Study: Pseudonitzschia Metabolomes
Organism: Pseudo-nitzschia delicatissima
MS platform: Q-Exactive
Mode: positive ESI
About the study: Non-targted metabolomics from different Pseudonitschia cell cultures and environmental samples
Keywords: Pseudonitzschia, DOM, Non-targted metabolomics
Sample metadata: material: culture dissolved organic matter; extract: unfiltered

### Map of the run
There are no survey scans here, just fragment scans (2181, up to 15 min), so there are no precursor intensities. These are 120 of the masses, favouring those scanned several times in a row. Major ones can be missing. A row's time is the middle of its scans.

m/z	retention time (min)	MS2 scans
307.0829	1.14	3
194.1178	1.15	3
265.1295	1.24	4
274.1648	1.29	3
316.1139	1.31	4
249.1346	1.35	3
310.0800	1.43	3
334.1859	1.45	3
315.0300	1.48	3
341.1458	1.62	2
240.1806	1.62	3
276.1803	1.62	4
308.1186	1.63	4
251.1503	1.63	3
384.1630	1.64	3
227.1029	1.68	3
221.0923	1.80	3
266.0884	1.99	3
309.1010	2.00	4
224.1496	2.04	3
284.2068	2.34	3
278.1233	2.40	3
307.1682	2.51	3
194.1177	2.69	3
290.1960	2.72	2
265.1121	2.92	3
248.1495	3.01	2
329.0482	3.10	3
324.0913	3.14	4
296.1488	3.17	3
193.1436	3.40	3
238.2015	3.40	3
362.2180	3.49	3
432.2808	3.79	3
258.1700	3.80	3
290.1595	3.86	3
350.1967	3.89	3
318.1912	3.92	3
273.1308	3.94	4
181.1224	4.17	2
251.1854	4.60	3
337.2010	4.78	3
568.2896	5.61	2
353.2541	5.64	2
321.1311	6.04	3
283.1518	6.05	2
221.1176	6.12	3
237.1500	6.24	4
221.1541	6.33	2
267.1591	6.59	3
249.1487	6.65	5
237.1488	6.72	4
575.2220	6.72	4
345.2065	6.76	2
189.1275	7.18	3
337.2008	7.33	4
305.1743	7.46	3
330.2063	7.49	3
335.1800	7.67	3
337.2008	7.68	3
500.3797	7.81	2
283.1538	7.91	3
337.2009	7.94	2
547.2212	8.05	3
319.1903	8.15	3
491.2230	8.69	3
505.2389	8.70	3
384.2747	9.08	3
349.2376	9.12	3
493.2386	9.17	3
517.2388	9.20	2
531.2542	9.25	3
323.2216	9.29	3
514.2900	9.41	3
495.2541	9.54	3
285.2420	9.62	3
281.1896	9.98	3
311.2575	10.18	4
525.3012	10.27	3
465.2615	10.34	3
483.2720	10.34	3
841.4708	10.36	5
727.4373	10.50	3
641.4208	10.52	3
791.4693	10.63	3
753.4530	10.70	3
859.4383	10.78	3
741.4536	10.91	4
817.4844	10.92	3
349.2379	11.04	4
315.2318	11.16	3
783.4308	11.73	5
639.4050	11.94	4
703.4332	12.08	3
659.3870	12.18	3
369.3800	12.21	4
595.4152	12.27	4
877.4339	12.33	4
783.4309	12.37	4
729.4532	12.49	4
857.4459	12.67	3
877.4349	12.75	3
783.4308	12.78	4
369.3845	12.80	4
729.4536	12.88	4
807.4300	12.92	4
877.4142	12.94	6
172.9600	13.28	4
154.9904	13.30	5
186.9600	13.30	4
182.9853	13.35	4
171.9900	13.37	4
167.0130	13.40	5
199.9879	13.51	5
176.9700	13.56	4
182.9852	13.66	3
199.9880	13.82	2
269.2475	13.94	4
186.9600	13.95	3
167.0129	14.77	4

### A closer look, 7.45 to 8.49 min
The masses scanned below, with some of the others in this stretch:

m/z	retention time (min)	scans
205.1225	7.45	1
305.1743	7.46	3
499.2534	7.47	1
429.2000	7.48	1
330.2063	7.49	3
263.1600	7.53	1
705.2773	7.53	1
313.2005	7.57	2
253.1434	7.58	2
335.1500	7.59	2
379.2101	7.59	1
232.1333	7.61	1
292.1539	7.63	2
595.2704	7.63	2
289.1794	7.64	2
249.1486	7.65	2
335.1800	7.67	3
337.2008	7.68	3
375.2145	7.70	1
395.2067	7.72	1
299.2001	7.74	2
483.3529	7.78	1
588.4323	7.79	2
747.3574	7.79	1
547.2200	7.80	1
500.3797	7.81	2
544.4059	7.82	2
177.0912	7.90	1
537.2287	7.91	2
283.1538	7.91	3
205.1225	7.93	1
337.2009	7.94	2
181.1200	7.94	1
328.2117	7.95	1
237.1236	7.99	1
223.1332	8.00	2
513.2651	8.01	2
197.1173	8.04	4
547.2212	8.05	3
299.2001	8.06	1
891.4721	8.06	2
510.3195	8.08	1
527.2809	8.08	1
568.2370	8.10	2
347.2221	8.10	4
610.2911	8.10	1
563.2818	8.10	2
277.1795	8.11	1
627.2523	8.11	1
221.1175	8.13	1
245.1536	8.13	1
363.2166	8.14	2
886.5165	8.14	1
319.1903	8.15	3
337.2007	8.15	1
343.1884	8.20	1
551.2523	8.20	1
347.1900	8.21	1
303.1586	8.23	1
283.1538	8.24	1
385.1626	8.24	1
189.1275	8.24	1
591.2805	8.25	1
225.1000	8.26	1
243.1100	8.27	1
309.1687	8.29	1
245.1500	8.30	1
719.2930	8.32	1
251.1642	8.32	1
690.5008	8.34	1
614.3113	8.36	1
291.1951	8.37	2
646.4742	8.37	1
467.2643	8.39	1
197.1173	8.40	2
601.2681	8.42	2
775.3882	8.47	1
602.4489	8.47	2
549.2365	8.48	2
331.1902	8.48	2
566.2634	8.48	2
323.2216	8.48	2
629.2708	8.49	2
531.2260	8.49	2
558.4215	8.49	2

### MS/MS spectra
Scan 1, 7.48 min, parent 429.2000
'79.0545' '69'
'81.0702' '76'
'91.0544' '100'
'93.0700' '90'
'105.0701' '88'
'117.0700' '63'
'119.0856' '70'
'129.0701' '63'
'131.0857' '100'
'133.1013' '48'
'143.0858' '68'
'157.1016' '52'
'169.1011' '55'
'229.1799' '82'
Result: By mass alone: 169.1011 C13H13+, 157.1016 C12H13+, 143.0858 C11H11+, 133.1013 C10H13+, 131.0857 C10H11+, 129.0701 C10H9+, 119.0856 C9H11+, 117.0700 C9H9+, 105.0701 C8H9+, 93.0700 C7H9+, 91.0544 C7H7+, 81.0702 C6H9+, 79.0545 C6H7+.

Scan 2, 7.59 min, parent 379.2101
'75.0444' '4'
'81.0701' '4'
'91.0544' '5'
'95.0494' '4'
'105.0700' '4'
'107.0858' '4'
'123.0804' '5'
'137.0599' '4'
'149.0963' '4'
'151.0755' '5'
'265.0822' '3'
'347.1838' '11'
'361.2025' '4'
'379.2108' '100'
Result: Losses from the precursor: CH4O to 347.1838. By mass alone: 149.0963 C10H13O+, 137.0599 C8H9O2+, 123.0804 C8H11O+, 107.0858 C8H11+, 105.0700 C8H9+, 95.0494 C6H7O+, 91.0544 C7H7+, 81.0701 C6H9+, 75.0444 C3H7O2+.

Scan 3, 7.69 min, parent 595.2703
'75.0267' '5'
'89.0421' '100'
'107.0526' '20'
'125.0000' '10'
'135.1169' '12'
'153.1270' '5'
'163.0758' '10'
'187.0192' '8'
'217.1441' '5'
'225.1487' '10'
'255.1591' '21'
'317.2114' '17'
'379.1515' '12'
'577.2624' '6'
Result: Tentative formulas, best first: C32H44NaO7S+, score 0.31. By mass alone: 135.1169 C10H15+.

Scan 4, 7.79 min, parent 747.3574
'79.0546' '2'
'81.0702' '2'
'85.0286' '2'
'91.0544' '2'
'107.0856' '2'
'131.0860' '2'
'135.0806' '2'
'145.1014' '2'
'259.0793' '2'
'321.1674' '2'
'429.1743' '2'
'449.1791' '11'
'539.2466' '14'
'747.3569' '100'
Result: Tentative formulas, best first: C37H56NaO14+, score 0.11. By mass alone: 145.1014 C11H13+, 135.0806 C9H11O+, 131.0860 C10H11+, 107.0856 C8H11+, 91.0544 C7H7+, 85.0286 C4H5O2+, 81.0702 C6H9+, 79.0546 C6H7+.

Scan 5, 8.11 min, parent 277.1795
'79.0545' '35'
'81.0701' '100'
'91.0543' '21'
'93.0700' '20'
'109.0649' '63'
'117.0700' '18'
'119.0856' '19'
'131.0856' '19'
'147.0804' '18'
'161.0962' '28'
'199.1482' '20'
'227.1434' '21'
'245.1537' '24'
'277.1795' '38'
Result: Ion formula C17H25O3+; adduct and structure open.
Fragment ions:
  79.0545 C6H7+
  81.0701 C6H9+
  91.0543 C7H7+
  93.0700 C7H9+
  109.0649 C7H9O+
  117.0700 C9H9+
  119.0856 C9H11+
  131.0856 C10H11+
  147.0804 C10H11O+
  161.0962 C11H13O+
  199.1482 C15H19+
  227.1434 C16H19O+
  245.1537 C16H21O2+
  277.1795 precursor

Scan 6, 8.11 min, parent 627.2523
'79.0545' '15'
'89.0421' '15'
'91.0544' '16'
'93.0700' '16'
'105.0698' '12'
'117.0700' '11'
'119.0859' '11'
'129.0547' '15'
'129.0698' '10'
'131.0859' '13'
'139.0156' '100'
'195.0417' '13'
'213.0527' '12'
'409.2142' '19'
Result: By mass alone: 131.0859 C10H11+, 129.0698 C10H9+, 129.0547 C6H9O3+, 119.0859 C9H11+, 117.0700 C9H9+, 105.0698 C8H9+, 93.0700 C7H9+, 91.0544 C7H7+, 79.0545 C6H7+.

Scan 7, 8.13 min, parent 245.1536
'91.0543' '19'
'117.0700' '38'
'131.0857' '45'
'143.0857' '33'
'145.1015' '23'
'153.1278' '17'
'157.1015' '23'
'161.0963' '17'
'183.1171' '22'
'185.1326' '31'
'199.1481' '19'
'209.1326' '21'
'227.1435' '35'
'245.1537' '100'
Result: Ion formula C16H21O2+; adduct and structure open.
Fragment ions:
  91.0543 C7H7+
  117.0700 C9H9+
  131.0857 C10H11+
  143.0857 C11H11+
  145.1015 C11H13+
  153.1278 C10H17O+
  157.1015 C12H13+
  161.0963 C11H13O+
  183.1171 C14H15+
  185.1326 C14H17+
  199.1481 C15H19+
  209.1326 C16H17+
  227.1435 C16H19O+
  245.1537 precursor

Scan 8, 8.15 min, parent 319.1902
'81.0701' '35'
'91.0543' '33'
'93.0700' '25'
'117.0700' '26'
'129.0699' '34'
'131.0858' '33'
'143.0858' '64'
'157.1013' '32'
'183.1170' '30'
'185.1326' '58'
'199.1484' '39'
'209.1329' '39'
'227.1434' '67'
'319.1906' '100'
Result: Ion formula C19H27O4+; adduct and structure open.
Fragment ions:
  81.0701 C6H9+
  91.0543 C7H7+
  93.0700 C7H9+
  117.0700 C9H9+
  129.0699 C10H9+
  131.0858 C10H11+
  143.0858 C11H11+
  157.1013 C12H13+
  183.1170 C14H15+
  185.1326 C14H17+
  199.1484 C15H19+
  209.1329 C16H17+
  227.1434 C16H19O+
  319.1906 precursor

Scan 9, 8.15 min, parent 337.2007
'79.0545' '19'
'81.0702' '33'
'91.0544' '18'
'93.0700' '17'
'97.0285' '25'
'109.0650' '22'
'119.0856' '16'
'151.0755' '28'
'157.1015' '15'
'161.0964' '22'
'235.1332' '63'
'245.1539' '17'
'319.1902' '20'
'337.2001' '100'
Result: Ion formula C19H29O5+; adduct and structure open.
Fragment ions:
  79.0545 C6H7+
  81.0702 C6H9+
  91.0544 C7H7+
  93.0700 C7H9+
  97.0285 C5H5O2+
  109.0650 C7H9O+
  119.0856 C9H11+
  151.0755 C9H11O2+
  157.1015 C12H13+
  161.0964 C11H13O+
  235.1332 C14H19O3+
  245.1539 C16H21O2+
  319.1902 C19H27O4+
  337.2001 precursor

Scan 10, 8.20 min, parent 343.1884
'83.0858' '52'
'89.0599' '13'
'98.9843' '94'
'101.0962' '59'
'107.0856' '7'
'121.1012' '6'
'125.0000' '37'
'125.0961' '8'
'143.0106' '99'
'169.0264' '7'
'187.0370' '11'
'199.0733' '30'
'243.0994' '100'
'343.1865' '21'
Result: Tentatively bis(2-butoxyethyl) 2-hydroxyethyl phosphate, CCCCOCCOP(=O)(OCCO)OCCOCCCC (C14H31O7P, [M+H]+). Likely class: Organic phosphoric acids and derivatives.
Fragment ions:
  83.0858 C6H11+
  89.0599 C4H9O2+
  98.9843 H4O4P+
  101.0962 C6H13O+
  107.0856 C8H11+
  121.1012 C9H13+
  125.0000 C2H6O4P+
  125.0961 C8H13O+
  143.0106 C2H8O5P+
  169.0264 C4H10O5P+
  187.0370 C4H12O6P+
  199.0733 C6H16O5P+
  243.0994 C8H20O6P+
  343.1865 precursor
Possible structures for C14H31O7P [M+H]+ (probability):
  bis(2-butoxyethyl) 2-hydroxyethyl phosphate, CCCCOCCOP(=O)(OCCO)OCCOCCCC (62%)
  CCCCOCCOCCOP(=O)(O)OCCOCCCC (in silico) (5%)
  none of these (33%)

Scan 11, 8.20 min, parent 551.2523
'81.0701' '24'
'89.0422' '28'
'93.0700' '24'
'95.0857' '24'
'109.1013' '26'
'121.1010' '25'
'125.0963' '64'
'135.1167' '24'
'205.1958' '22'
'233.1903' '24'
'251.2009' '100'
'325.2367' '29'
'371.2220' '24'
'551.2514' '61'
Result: Tentative formulas, best first: C25H43O11S+, score 0.14. By mass alone: 135.1167 C10H15+, 125.0963 C8H13O+, 121.1010 C9H13+, 109.1013 C8H13+, 95.0857 C7H11+, 93.0700 C7H9+, 81.0701 C6H9+.

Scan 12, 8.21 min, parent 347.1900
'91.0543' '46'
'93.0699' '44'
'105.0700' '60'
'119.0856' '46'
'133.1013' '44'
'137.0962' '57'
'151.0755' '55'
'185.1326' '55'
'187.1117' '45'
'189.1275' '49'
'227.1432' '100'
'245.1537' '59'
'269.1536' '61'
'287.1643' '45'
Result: By mass alone: 137.0962 C9H13O+, 133.1013 C10H13+, 119.0856 C9H11+, 105.0700 C8H9+, 93.0699 C7H9+, 91.0543 C7H7+.

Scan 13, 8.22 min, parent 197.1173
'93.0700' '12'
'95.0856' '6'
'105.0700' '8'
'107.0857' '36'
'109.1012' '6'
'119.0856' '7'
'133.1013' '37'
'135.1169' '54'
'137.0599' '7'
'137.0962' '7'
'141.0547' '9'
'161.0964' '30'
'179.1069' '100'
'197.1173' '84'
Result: Neutral formula C11H16O3 ([M+H]+); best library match Loliolide, SMILES CC1(C)CC(O)CC2(C)OC(=O)C=C12. No standard was run, so an isomer is possible. Compound class: Organoheterocyclic compounds > Benzofurans.
Fragment ions:
  93.0700 C7H9+
  95.0856 C7H11+
  105.0700 C8H9+
  107.0857 C8H11+
  109.1012 C8H13+
  119.0856 C9H11+
  133.1013 C10H13+
  135.1169 C10H15+
  137.0599 C8H9O2+
  137.0962 C9H13O+
  161.0964 C11H13O+
  179.1069 C11H15O2+
  197.1173 precursor

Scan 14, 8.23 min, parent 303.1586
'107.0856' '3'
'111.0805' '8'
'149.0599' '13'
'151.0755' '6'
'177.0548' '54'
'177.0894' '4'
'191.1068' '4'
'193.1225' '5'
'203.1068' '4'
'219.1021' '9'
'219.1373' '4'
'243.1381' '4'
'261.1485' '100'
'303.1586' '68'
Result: Best ion formula, uncertain: C18H23O4+. This scan alone may not settle the call.
Fragment ions:
  111.0805 C7H11O+
  149.0599 C9H9O2+
  151.0755 C9H11O2+
  177.0548 C10H9O3+
  191.1068 C12H15O2+
  193.1225 C12H17O2+
  219.1021 C13H15O3+
  219.1373 C14H19O2+
  261.1485 C16H21O3+
  303.1586 precursor

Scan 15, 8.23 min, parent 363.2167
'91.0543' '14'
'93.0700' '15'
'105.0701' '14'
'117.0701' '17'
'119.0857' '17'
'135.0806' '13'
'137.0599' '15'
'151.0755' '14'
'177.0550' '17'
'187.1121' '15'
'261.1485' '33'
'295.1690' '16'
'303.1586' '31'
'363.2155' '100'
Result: Ion formula C21H31O5+; adduct and structure open.
Fragment ions:
  91.0543 C7H7+
  93.0700 C7H9+
  105.0701 C8H9+
  117.0701 C9H9+
  119.0857 C9H11+
  135.0806 C9H11O+
  137.0599 C8H9O2+
  151.0755 C9H11O2+
  177.0550 C10H9O3+
  187.1121 C13H15O+
  261.1485 C16H21O3+
  295.1690 C20H23O2+
  303.1586 C18H23O4+
  363.2155 precursor

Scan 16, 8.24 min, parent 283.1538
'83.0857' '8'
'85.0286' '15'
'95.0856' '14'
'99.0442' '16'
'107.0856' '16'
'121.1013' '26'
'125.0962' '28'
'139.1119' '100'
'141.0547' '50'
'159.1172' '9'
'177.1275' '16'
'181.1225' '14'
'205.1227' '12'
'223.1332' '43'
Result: Ion C15H23O5+, likely [M+H]+ of C15H22O5; structure open.
Fragment ions:
  83.0857 C6H11+
  85.0286 C4H5O2+
  95.0856 C7H11+
  99.0442 C5H7O2+
  107.0856 C8H11+
  121.1013 C9H13+
  125.0962 C8H13O+
  139.1119 C9H15O+
  141.0547 C7H9O3+
  159.1172 C12H15+
  177.1275 C12H17O+
  181.1225 C11H17O2+
  205.1227 C13H17O2+
  223.1332 C13H19O3+

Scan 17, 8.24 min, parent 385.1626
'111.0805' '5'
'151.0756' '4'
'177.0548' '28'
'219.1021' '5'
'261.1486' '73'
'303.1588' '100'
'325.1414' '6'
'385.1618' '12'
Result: Ion C20H26NaO6+, likely [M+Na]+ of C20H26O6; structure open.
Fragment ions:
  111.0805 C7H11O+
  151.0756 C9H11O2+
  177.0548 C10H9O3+
  219.1021 C13H15O3+
  261.1486 C16H21O3+
  303.1588 C18H23O4+
  325.1414 C18H22NaO4+
  385.1618 precursor

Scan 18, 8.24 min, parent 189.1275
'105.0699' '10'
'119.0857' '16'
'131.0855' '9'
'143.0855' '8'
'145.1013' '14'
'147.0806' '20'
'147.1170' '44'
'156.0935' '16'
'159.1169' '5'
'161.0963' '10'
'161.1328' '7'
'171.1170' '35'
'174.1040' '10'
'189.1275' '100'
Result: Ion formula C13H17O+; adduct and structure open.
Fragment ions:
  105.0699 C8H9+
  119.0857 C9H11+
  131.0855 C10H11+
  143.0855 C11H11+
  145.1013 C11H13+
  147.0806 C10H11O+
  147.1170 C11H15+
  156.0935 C12H12+•
  159.1169 C12H15+
  161.0963 C11H13O+
  161.1328 C12H17+
  171.1170 C13H15+
  174.1040 C12H14O+•
  189.1275 precursor

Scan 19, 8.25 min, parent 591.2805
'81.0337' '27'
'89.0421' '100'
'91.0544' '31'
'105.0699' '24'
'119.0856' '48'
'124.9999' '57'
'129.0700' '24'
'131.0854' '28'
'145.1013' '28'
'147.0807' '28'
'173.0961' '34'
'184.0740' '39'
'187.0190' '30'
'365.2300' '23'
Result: By mass alone: 145.1013 C11H13+, 131.0854 C10H11+, 129.0700 C10H9+, 119.0856 C9H11+, 105.0699 C8H9+, 91.0544 C7H7+, 81.0337 C5H5O+.

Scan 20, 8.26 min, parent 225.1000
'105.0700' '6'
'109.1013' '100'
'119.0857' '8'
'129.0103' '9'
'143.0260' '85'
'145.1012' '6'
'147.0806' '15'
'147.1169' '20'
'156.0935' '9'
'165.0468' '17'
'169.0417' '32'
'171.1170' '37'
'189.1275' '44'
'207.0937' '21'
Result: By mass alone: 145.1012 C11H13+, 119.0857 C9H11+, 109.1013 C8H13+, 105.0700 C8H9+.

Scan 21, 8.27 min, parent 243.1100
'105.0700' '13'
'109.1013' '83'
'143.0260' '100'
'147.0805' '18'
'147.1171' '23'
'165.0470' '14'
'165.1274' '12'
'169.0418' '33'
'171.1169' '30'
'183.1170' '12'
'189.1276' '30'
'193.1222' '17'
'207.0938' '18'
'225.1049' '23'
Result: By mass alone: 147.1171 C11H15+, 109.1013 C8H13+, 105.0700 C8H9+.

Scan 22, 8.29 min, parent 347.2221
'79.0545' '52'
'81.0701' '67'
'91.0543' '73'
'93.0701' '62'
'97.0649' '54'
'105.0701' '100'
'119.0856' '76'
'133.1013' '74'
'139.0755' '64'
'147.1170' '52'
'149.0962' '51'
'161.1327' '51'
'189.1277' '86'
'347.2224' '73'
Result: Ion C21H31O4+, likely [M+H]+ of C21H30O4; structure open.
Fragment ions:
  79.0545 C6H7+
  81.0701 C6H9+
  91.0543 C7H7+
  93.0701 C7H9+
  97.0649 C6H9O+
  105.0701 C8H9+
  119.0856 C9H11+
  133.1013 C10H13+
  139.0755 C8H11O2+
  147.1170 C11H15+
  149.0962 C10H13O+
  161.1327 C12H17+
  189.1277 C13H17O+
  347.2224 precursor

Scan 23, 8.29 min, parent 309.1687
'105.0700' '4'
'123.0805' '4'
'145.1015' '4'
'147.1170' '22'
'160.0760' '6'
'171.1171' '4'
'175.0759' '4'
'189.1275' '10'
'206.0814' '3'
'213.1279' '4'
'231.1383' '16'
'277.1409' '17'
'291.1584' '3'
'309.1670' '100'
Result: Best ion formula, uncertain: C15H26NaO5+.
Fragment ions:
  105.0700 C8H9+
  123.0805 C8H11O+
  145.1015 C11H13+
  147.1170 C11H15+
  171.1171 C13H15+
  189.1275 C13H17O+
  213.1279 C15H17O+
  231.1383 C15H19O2+
  277.1409 C14H22NaO4+
  309.1670 precursor

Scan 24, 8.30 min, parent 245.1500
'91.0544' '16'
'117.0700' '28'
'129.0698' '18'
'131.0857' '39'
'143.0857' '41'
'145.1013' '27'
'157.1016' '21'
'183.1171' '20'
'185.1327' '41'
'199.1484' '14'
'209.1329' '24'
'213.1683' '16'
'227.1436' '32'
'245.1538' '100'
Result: By mass alone: 91.0544 C7H7+.

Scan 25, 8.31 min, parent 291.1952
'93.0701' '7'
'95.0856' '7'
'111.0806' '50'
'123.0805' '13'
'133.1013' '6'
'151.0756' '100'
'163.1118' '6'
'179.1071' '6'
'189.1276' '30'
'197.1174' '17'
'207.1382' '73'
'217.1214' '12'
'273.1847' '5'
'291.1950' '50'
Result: Ion formula C18H27O3+; adduct and structure open.
Fragment ions:
  93.0701 C7H9+
  95.0856 C7H11+
  111.0806 C7H11O+
  123.0805 C8H11O+
  133.1013 C10H13+
  151.0756 C9H11O2+
  163.1118 C11H15O+
  179.1071 C11H15O2+
  189.1276 C13H17O+
  197.1174 C11H17O3+
  207.1382 C13H19O2+
  273.1847 C18H25O2+
  291.1950 precursor

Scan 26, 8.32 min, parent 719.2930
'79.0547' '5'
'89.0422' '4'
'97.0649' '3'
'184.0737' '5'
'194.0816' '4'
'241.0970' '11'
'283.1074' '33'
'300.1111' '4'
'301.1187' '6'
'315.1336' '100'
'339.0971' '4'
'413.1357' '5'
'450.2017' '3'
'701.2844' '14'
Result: Tentative formulas, best first: C40H44N2NaO9+, score 0.57. If right, neutral C40H44N2O9, [M+Na]+. Assuming C40H44N2NaO9+: fragment formulas: 701.2844 C40H42N2NaO8+, 339.0971 C18H15N2O5+, 315.1336 C17H19N2O4+, 301.1187 C16H17N2O4+, 283.1074 C16H15N2O3+, 241.0970 C14H13N2O2+, 79.0547 C6H7+. Losses from the precursor: H2O to 701.2844.

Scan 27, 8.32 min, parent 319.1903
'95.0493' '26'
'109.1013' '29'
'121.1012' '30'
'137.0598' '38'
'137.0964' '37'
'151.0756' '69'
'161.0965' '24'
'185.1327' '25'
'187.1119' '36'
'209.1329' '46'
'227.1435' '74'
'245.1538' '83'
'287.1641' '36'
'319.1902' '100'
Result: Ion formula C19H27O4+; adduct and structure open.
Fragment ions:
  95.0493 C6H7O+
  109.1013 C8H13+
  121.1012 C9H13+
  137.0598 C8H9O2+
  137.0964 C9H13O+
  151.0756 C9H11O2+
  161.0965 C11H13O+
  185.1327 C14H17+
  187.1119 C13H15O+
  209.1329 C16H17+
  227.1435 C16H19O+
  245.1538 C16H21O2+
  287.1641 C18H23O3+
  319.1902 precursor

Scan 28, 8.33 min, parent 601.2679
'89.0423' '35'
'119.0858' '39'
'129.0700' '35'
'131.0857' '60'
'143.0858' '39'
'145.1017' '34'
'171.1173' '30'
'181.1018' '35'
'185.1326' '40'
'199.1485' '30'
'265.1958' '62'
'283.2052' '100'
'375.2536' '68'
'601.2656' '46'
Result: Tentative formulas, best first: C29H45O11S+, score 0.62. If right, neutral C29H44O11S, [M+H]+. Assuming C29H45O11S+: fragment formulas: 375.2536 C23H35O4+, 283.2052 C20H27O+, 265.1958 C20H25+, 199.1485 C15H19+, 185.1326 C14H17+, 181.1018 C14H13+, 171.1173 C13H15+, 145.1017 C11H13+, 143.0858 C11H11+, 131.0857 C10H11+, 129.0700 C10H9+, 119.0858 C9H11+, 89.0423 C4H9S+.

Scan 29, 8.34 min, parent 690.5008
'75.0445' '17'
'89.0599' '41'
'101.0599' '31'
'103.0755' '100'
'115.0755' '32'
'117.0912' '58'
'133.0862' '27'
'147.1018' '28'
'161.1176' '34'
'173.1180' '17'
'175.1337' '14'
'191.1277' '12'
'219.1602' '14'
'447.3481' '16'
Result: Ion C33H72NO13+, likely [M+NH4]+ of C33H68O13; structure open.
Fragment ions:
  75.0445 C3H7O2+
  89.0599 C4H9O2+
  101.0599 C5H9O2+
  103.0755 C5H11O2+
  115.0755 C6H11O2+
  117.0912 C6H13O2+
  133.0862 C6H13O3+
  147.1018 C7H15O3+
  161.1176 C8H17O3+
  173.1180 C9H17O3+
  175.1337 C9H19O3+
  191.1277 C9H19O4+
  219.1602 C11H23O4+

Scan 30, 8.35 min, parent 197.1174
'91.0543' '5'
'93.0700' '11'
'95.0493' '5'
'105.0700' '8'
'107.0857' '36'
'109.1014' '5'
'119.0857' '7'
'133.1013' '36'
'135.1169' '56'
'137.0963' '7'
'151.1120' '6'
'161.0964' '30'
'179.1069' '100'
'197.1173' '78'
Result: Neutral formula C11H16O3 ([M+H]+); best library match Loliolide, SMILES CC1(C)CC(O)CC2(C)OC(=O)C=C12. Class: Benzofurans.
Fragment ions:
  91.0543 C7H7+
  93.0700 C7H9+
  95.0493 C6H7O+
  105.0700 C8H9+
  107.0857 C8H11+
  109.1014 C8H13+
  119.0857 C9H11+
  133.1013 C10H13+
  135.1169 C10H15+
  137.0963 C9H13O+
  151.1120 C10H15O+
  161.0964 C11H13O+
  179.1069 C11H15O2+
  197.1173 precursor

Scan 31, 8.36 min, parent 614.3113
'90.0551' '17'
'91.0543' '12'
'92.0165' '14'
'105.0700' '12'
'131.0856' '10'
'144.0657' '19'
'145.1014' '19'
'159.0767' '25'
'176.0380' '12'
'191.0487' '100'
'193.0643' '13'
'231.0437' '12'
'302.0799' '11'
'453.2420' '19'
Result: Best ion formula, uncertain: C29H48N3O9S+.
Fragment ions:
  90.0551 C3H8NO2+
  91.0543 C7H7+
  92.0165 C2H6NOS+
  105.0700 C8H9+
  131.0856 C10H11+
  144.0657 C6H10NO3+
  145.1014 C11H13+
  159.0767 C6H11N2O3+
  176.0380 C6H10NO3S+
  302.0799 C11H16N3O5S+
  453.2420 C23H37N2O5S+

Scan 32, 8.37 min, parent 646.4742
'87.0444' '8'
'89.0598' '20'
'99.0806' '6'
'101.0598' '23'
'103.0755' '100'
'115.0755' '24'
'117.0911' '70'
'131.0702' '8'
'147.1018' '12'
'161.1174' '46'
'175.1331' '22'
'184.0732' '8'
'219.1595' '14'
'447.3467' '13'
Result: Ion C31H68NO12+, likely [M+NH4]+ of C31H64O12; structure open.
Fragment ions:
  87.0444 C4H7O2+
  89.0598 C4H9O2+
  99.0806 C6H11O+
  101.0598 C5H9O2+
  103.0755 C5H11O2+
  115.0755 C6H11O2+
  117.0911 C6H13O2+
  131.0702 C6H11O3+
  147.1018 C7H15O3+
  161.1174 C8H17O3+
  175.1331 C9H19O3+
  219.1595 C11H23O4+

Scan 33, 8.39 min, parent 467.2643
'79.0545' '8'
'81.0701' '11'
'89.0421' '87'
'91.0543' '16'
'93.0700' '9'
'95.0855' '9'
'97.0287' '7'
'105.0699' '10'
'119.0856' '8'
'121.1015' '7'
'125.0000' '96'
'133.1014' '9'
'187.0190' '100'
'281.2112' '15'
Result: Best ion formula, uncertain: C25H39O8+. This scan alone may not settle the call. Much of the strong signal is not assigned to this ion.

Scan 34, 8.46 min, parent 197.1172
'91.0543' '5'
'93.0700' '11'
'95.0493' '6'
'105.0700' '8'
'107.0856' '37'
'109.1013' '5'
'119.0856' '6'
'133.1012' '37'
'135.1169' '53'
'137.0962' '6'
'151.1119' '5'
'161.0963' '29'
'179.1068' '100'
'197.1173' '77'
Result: Level 2: Loliolide | C11H16O3 | [M+H]+ | CC1(C)CC(O)CC2(C)OC(=O)C=C12. (Benzofurans).
Fragment ions:
  91.0543 C7H7+
  93.0700 C7H9+
  95.0493 C6H7O+
  105.0700 C8H9+
  107.0856 C8H11+
  109.1013 C8H13+
  119.0856 C9H11+
  133.1012 C10H13+
  135.1169 C10H15+
  137.0962 C9H13O+
  151.1119 C10H15O+
  161.0963 C11H13O+
  179.1068 C11H15O2+
  197.1173 precursor

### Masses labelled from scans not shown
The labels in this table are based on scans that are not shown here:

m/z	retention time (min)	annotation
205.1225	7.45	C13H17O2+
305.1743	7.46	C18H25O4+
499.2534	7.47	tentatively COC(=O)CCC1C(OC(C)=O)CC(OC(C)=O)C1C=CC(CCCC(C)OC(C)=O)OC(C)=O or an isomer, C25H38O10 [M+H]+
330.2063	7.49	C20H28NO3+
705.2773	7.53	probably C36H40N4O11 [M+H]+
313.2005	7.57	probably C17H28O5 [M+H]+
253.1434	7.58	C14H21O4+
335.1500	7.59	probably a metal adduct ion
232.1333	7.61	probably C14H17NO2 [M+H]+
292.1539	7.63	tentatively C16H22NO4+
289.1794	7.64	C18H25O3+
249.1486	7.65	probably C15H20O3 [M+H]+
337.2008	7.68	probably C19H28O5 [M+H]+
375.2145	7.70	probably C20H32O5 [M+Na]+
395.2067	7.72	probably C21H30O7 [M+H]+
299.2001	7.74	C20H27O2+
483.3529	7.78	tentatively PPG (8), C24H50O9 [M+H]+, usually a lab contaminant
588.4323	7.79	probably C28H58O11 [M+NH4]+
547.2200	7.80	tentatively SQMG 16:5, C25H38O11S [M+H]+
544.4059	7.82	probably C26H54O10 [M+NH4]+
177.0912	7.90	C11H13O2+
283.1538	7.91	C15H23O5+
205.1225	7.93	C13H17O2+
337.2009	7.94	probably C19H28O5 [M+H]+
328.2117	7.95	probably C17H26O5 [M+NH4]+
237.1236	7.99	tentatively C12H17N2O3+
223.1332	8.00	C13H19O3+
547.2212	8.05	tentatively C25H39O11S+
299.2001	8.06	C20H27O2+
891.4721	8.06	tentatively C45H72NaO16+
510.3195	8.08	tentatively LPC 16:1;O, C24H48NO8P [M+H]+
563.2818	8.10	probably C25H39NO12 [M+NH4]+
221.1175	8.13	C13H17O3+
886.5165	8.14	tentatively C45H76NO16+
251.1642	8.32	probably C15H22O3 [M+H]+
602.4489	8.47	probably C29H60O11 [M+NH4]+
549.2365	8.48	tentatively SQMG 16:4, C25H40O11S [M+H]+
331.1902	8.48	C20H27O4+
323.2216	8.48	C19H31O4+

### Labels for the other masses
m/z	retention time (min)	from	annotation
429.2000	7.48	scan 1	not assigned
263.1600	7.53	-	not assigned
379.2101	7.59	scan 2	not assigned
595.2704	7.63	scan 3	not assigned
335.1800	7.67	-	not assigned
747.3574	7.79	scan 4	not assigned
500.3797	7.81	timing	probably [M+NH4]+ of the molecule that gives 483.3529 (tentatively PPG (8)), usually a lab contaminant
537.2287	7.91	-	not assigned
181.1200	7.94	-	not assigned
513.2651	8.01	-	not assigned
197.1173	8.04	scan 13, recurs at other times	putatively Loliolide, C11H16O3 [M+H]+ (perhaps background, or a peak's tail)
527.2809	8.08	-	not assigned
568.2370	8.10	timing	probably [M+Na]+ of the molecule that gives 563.2818 (C25H39NO12)
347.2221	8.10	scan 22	probably C21H30O4 [M+H]+
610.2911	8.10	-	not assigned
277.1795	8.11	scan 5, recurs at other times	C17H25O3+ (perhaps background, or a peak's tail)
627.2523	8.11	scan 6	not assigned
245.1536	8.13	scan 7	C16H21O2+
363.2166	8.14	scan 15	C21H31O5+
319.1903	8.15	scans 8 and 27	C19H27O4+
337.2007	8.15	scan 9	C19H29O5+
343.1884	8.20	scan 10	tentatively bis(2-butoxyethyl) 2-hydroxyethyl phosphate, C14H31O7P [M+H]+, usually a lab contaminant
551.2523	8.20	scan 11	not assigned
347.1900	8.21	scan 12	not assigned
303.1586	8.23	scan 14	tentatively C18H23O4+
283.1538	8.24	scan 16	probably C15H22O5 [M+H]+
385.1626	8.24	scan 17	probably C20H26O6 [M+Na]+
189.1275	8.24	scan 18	C13H17O+
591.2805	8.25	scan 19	not assigned
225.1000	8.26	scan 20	not assigned
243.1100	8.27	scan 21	not assigned
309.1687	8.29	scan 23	tentatively C15H26NaO5+
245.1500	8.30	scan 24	not assigned
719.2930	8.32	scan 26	not assigned
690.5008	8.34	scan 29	probably C33H68O13 [M+NH4]+
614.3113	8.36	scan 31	tentatively C29H48N3O9S+
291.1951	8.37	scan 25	C18H27O3+
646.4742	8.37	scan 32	probably C31H64O12 [M+NH4]+
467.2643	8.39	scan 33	tentatively C25H39O8+ (the spectrum may be mixed)
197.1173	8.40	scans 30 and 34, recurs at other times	putatively Loliolide, C11H16O3 [M+H]+ (perhaps background, or a peak's tail)
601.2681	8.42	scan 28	not assigned
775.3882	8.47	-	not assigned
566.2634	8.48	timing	probably [M+NH4]+ of the molecule that gives 549.2365 (tentatively SQMG 16:4)
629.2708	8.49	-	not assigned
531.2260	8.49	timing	probably [M+H-H2O]+ of the molecule that gives 549.2365 (tentatively SQMG 16:4)
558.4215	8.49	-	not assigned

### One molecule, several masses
- At 7.78 min, 2 masses probably come from one molecule, tentatively PPG (8) (C24H50O9), usually a lab contaminant: 483.3529 [M+H]+ and 500.3797 [M+NH4]+.
- At 8.10 min, 2 masses probably come from one molecule, C25H39NO12: 563.2818 [M+NH4]+ and 568.2370 [M+Na]+.
- At 8.48 min, 3 masses probably come from one molecule, tentatively SQMG 16:4 (C25H40O11S): 549.2365 [M+H]+, 566.2634 [M+NH4]+ and 531.2260 [M+H-H2O]+.